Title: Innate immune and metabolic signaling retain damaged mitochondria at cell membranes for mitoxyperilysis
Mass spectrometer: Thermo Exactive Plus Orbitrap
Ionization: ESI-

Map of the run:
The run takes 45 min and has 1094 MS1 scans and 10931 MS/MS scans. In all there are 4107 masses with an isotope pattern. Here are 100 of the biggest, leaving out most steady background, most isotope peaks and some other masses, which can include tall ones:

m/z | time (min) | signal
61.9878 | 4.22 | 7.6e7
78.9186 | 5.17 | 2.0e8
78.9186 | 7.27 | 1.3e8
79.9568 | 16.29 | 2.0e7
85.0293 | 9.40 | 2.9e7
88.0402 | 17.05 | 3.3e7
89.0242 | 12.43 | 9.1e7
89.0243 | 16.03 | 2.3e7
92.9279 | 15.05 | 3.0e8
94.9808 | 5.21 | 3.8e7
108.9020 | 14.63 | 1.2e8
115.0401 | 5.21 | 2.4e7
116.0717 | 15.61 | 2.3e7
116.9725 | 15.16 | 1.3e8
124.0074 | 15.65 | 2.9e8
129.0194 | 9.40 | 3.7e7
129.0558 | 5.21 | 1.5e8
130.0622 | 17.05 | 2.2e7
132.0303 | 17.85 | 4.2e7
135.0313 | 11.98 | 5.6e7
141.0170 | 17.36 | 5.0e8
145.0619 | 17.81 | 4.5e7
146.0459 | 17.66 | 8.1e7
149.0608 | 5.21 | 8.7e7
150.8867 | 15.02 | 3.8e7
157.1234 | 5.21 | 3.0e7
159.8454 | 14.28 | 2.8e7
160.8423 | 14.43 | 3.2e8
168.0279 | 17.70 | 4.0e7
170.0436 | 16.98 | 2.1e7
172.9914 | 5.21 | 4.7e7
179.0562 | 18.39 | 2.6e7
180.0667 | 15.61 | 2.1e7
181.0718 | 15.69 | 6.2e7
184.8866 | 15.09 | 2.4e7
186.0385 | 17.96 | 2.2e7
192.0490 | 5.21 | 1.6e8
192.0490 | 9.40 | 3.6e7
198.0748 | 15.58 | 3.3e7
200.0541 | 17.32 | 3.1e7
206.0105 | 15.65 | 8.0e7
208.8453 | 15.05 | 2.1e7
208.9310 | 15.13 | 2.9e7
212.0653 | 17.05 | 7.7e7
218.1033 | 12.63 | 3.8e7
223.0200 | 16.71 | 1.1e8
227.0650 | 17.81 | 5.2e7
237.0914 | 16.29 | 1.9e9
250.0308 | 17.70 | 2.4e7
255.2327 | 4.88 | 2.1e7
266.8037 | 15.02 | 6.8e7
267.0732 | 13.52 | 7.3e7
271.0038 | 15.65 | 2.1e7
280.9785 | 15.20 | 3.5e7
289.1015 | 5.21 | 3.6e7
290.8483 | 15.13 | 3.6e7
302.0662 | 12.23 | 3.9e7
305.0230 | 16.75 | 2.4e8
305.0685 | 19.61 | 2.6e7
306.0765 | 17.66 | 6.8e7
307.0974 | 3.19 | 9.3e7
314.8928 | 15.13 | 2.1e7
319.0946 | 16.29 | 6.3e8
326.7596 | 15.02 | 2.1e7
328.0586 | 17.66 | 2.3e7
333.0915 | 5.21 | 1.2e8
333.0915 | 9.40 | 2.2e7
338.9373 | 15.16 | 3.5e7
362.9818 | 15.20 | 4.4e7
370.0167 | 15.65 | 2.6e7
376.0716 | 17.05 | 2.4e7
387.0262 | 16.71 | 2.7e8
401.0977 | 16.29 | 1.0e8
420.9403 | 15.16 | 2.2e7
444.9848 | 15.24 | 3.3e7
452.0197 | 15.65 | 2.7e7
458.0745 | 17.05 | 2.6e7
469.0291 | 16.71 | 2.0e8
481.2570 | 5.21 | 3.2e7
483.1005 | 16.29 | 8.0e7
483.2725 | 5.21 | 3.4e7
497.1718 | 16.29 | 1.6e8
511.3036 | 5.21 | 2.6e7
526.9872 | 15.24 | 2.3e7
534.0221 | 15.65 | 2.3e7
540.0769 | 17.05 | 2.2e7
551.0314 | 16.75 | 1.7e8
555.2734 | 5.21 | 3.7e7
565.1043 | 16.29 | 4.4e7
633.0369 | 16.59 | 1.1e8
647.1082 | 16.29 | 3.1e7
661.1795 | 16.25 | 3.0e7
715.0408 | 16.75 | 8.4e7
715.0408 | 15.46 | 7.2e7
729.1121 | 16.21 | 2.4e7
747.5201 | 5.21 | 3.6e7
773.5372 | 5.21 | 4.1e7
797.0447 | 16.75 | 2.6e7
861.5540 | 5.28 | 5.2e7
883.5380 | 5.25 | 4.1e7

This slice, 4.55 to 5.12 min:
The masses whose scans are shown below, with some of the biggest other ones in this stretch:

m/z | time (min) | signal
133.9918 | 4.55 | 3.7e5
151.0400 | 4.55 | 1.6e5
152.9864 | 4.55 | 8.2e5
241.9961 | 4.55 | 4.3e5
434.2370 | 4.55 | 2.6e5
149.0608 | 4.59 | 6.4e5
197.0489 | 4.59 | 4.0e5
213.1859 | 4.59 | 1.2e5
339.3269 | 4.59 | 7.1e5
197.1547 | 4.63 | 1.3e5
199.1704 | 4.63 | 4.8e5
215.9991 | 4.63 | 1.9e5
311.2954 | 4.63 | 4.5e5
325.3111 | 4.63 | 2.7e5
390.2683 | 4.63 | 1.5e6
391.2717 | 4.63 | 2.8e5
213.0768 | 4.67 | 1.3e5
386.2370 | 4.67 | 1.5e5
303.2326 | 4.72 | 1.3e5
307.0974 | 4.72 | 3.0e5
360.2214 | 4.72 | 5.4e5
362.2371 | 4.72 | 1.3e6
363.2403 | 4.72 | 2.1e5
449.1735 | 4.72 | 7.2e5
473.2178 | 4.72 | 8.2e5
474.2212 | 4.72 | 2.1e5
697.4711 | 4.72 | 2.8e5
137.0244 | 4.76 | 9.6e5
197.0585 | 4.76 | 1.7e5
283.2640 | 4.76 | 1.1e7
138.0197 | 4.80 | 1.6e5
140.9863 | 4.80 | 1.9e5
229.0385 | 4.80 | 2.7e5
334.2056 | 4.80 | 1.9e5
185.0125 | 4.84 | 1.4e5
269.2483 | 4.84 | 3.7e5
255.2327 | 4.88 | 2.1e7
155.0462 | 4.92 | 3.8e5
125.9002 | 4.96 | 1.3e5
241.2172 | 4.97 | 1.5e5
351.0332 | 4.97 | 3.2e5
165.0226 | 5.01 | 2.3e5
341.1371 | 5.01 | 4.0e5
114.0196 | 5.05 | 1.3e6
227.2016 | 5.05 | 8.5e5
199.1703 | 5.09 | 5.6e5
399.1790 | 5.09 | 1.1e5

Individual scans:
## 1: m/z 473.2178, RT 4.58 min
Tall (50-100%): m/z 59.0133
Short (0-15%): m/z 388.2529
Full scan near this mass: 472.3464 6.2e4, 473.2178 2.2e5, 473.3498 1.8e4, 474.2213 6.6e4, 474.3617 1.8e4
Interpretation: Tentative composition C26H33O8-. This scan alone may not settle the call.
Peak formulas, by exact mass: 59.0133: C2H3O2-

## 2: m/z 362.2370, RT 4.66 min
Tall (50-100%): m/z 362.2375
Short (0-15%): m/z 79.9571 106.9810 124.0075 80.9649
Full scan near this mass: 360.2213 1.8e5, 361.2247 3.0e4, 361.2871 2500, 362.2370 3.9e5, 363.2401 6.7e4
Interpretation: [M-H]- of C18H37NO4S; probably Tau-C16:0, CCCCCCCCCCCCCCCC(=O)NCCS(=O)(=O)O or a near isomer. Class: Fatty Acyls.
Peak formulas, by exact mass: 362.2375: precursor; 124.0075: C2H6NO3S-; 106.9810: C2H3O3S-; 80.9649: HO3S-

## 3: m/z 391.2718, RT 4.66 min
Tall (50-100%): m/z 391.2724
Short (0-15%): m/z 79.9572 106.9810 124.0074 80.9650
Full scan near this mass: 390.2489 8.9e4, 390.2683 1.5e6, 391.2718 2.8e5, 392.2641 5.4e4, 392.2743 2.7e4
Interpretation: [M-H]- of C20H41NO4S; probably Tau-C18:0, CCCCCCCCCCCCCCCCCC(=O)NCCS(=O)(=O)O or a near isomer. The selected precursor is its M+1 isotope peak.

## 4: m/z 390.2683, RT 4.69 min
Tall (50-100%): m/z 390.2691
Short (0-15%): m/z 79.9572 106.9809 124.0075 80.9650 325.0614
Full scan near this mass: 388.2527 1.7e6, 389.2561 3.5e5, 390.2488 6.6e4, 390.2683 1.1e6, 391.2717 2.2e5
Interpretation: Tentatively Tau-C18:0, CCCCCCCCCCCCCCCCCC(=O)NCCS(=O)(=O)O or a related isomer (C20H41NO4S, [M-H]-). Class: Fatty Acyls.
Peak formulas, by exact mass: 390.2691: precursor; 124.0075: C2H6NO3S-; 106.9809: C2H3O3S-; 80.9650: HO3S-

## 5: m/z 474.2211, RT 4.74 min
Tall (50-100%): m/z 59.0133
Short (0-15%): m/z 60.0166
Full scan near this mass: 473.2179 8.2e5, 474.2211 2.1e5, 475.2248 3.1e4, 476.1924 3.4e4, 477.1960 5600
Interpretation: Tentative composition C26H33O8-. The selected precursor is its M+1 isotope peak.

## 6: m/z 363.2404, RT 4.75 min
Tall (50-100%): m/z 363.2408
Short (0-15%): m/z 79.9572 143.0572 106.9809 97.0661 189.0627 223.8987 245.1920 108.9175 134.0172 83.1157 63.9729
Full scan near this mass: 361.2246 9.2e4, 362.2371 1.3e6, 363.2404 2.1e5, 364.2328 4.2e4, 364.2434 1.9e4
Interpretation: [M-H]- of C18H37NO4S; probably Tau-C16:0, CCCCCCCCCCCCCCCC(=O)NCCS(=O)(=O)O or a near isomer. Class: Fatty Acyls. The selected precursor is its M+1 isotope peak.

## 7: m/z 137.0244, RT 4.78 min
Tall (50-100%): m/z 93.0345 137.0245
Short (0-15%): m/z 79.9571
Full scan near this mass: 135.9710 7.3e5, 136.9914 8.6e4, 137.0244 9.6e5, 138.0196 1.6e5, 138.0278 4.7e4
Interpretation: Likely formula C7H6O3 ([M-H]-, ion C7H5O3-).
Peak formulas, by exact mass: 137.0245: precursor; 93.0345: C6H5O- loss of CO2
Chance of each structure for C7H6O3 [M-H]-: 0.14 Salicylic acid, O=C(O)c1ccccc1O; 0.86 not listed

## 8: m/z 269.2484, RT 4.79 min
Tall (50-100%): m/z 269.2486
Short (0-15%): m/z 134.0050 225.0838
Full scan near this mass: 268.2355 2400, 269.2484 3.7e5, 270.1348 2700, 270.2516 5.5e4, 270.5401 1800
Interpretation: Tentative composition C17H33O2-. This scan alone may not settle the call.

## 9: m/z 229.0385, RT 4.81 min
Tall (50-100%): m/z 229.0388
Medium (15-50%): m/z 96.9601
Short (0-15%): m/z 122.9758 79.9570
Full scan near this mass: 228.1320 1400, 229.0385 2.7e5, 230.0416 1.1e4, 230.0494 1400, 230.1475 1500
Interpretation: [M-H]- of C6H14O7S; best candidate, uncertain: 2-[2-(2-hydroxyethoxy)ethoxy]ethyl hydrogen sulfate, O=S(=O)(O)OCCOCCOCCO. Class: Organic sulfuric acids and derivatives.
Peak formulas, by exact mass: 229.0388: precursor; 122.9758: C2H3O4S-; 96.9601: HO4S-
Chance of each structure for C6H14O7S [M-H]-: 0.56 2-[2-(2-hydroxyethoxy)ethoxy]ethyl hydrogen sulfate, O=S(=O)(O)OCCOCCOCCO; 0.44 not listed

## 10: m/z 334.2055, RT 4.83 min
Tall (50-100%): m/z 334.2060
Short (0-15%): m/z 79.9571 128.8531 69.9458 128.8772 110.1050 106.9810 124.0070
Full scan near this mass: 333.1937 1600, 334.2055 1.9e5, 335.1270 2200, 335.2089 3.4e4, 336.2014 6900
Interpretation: Tentative composition C16H32NO4S-.

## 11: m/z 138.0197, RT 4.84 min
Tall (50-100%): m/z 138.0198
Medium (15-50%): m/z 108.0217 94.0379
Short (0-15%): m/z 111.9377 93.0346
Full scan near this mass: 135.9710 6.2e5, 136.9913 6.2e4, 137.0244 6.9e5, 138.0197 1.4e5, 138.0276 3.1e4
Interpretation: Likely formula C6H5NO3 ([M-H]-, ion C6H4NO3-).

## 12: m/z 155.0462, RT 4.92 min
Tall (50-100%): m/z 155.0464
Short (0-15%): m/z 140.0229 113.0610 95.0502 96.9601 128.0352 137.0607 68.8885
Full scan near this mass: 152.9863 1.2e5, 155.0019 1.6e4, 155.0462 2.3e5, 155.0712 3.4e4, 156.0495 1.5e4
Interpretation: Likely formula C6H8N2O3 ([M-H]-, ion C6H7N2O3-).
Peak formulas, by exact mass: 155.0464: precursor; 140.0229: C5H4N2O3-•; 128.0352: C5H6NO3- loss of HCN
Chance of each structure for C6H8N2O3 [M-H]-: 0.14 6-methoxy-5-methyl-1H-pyrimidine-2,4-dione, COc1[nH]c(=O)[nH]c(=O)c1C; 0.86 not listed

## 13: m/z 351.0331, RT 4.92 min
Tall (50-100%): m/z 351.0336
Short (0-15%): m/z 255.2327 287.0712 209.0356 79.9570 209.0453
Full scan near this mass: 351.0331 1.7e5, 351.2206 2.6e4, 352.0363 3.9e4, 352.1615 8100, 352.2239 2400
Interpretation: Likely formula C19H12O5S ([M-H]-, ion C19H11O5S-).

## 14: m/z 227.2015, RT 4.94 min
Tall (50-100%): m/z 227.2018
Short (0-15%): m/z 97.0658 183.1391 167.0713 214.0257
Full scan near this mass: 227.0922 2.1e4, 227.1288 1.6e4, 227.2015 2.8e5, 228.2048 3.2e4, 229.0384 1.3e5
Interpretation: Likely formula C14H28O2 ([M-H]-, ion C14H27O2-). Class: Fatty Acyls.
Peak formulas, by exact mass: 227.2018: precursor; 183.1391: C11H19O2- loss of C3H8; 97.0658: C6H9O-

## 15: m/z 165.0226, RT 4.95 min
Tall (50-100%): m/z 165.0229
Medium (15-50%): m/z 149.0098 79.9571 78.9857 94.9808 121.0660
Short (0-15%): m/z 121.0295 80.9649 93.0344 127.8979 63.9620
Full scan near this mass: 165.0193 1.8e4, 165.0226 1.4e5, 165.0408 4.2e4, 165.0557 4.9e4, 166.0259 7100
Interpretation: Likely formula C5H10O4S ([M-H]-, ion C5H9O4S-).
Peak formulas, by exact mass: 165.0229: precursor; 94.9808: CH3O3S- loss of C4H6O; 80.9649: HO3S- loss of C5H8O; 78.9857: CH3O2S- loss of C4H6O2
Chance of each structure for C5H10O4S [M-H]-: 0.09 C=CCC(O)CS(=O)(=O)O (in silico); 0.09 4-oxopentane-1-sulfonic acid, CC(=O)CCCS(=O)(=O)O; 0.04 C=C(C)C(O)CS(=O)(=O)O (in silico); 0.78 not listed

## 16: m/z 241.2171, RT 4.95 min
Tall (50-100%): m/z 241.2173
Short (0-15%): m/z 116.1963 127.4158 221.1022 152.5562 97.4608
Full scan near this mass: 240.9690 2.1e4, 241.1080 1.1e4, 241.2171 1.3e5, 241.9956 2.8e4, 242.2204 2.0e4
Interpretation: Tentative composition C15H29O2-. This scan alone may not settle the call.

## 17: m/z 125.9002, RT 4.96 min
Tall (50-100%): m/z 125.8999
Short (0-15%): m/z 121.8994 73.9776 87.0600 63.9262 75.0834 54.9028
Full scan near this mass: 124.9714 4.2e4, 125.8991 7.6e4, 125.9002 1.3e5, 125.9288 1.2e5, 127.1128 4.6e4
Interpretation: Likely inorganic or metal-containing ion. The spectrum may be mixed.

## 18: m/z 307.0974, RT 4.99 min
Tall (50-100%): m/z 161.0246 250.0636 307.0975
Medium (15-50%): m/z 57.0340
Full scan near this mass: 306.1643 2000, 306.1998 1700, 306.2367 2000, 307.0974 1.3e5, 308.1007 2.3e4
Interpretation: Likely formula C19H16O4 ([M-H]-, ion C19H15O4-). Class: Coumarins and derivatives.
Peak formulas, by exact mass: 307.0975: precursor; 250.0636: C16H10O3-•; 161.0246: C9H5O3-; 57.0340: C3H5O-

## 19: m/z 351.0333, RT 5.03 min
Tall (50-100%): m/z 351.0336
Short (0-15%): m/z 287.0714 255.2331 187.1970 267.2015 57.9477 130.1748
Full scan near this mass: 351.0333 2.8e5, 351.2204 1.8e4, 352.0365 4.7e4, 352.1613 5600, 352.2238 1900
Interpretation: Tentative composition C19H11O5S-. This scan alone may not settle the call.

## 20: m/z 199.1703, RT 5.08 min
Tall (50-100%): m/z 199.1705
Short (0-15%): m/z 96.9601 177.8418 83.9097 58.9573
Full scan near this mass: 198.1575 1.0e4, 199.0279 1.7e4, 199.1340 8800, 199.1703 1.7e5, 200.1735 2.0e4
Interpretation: Tentative composition C12H23O2-.

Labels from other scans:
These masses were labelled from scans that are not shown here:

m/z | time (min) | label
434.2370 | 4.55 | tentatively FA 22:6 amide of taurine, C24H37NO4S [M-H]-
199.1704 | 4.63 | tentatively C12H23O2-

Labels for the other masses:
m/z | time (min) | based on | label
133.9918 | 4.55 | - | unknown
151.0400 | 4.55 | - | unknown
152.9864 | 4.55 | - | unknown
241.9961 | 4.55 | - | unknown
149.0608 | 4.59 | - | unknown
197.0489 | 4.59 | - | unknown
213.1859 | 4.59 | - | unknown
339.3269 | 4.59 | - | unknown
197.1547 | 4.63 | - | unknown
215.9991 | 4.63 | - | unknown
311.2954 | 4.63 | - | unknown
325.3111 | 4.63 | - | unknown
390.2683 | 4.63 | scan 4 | tentatively Tau-C18:0 or an isomer, C20H41NO4S [M-H]-
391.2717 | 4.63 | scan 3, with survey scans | probably an isotope peak of 390.2683
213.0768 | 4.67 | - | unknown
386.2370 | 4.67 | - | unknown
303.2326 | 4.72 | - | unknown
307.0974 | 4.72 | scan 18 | probably C19H16O4 [M-H]-
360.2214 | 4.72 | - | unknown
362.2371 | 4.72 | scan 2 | likely Tau-C16:0 or an isomer, C18H37NO4S [M-H]-
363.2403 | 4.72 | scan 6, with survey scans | probably an isotope peak of 362.2371
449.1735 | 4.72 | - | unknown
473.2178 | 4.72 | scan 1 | tentatively C26H33O8-
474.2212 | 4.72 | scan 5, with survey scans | probably an isotope peak of 473.2178
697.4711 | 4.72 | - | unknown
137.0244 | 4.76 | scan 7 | probably C7H6O3 [M-H]-
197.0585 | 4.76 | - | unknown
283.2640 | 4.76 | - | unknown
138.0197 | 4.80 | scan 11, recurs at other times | probably C6H5NO3 [M-H]- (perhaps background, or a peak's tail)
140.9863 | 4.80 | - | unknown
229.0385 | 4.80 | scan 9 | tentatively 2-[2-(2-hydroxyethoxy)ethoxy]ethyl hydrogen sulfate, C6H14O7S [M-H]-, usually a lab contaminant
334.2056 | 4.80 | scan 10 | tentatively C16H32NO4S-
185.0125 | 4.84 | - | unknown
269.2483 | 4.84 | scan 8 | tentatively C17H33O2-
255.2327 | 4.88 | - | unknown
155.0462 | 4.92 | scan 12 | probably C6H8N2O3 [M-H]-
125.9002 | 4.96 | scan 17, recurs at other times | probably an inorganic or metal-containing ion (perhaps background, or a peak's tail)
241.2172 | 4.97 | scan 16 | tentatively C15H29O2-
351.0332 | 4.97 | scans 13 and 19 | probably C19H12O5S [M-H]-
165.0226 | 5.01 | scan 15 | probably C5H10O4S [M-H]-
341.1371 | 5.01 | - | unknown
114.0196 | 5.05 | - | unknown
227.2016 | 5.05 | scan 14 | probably C14H28O2 [M-H]-
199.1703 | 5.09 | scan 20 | tentatively C12H23O2-
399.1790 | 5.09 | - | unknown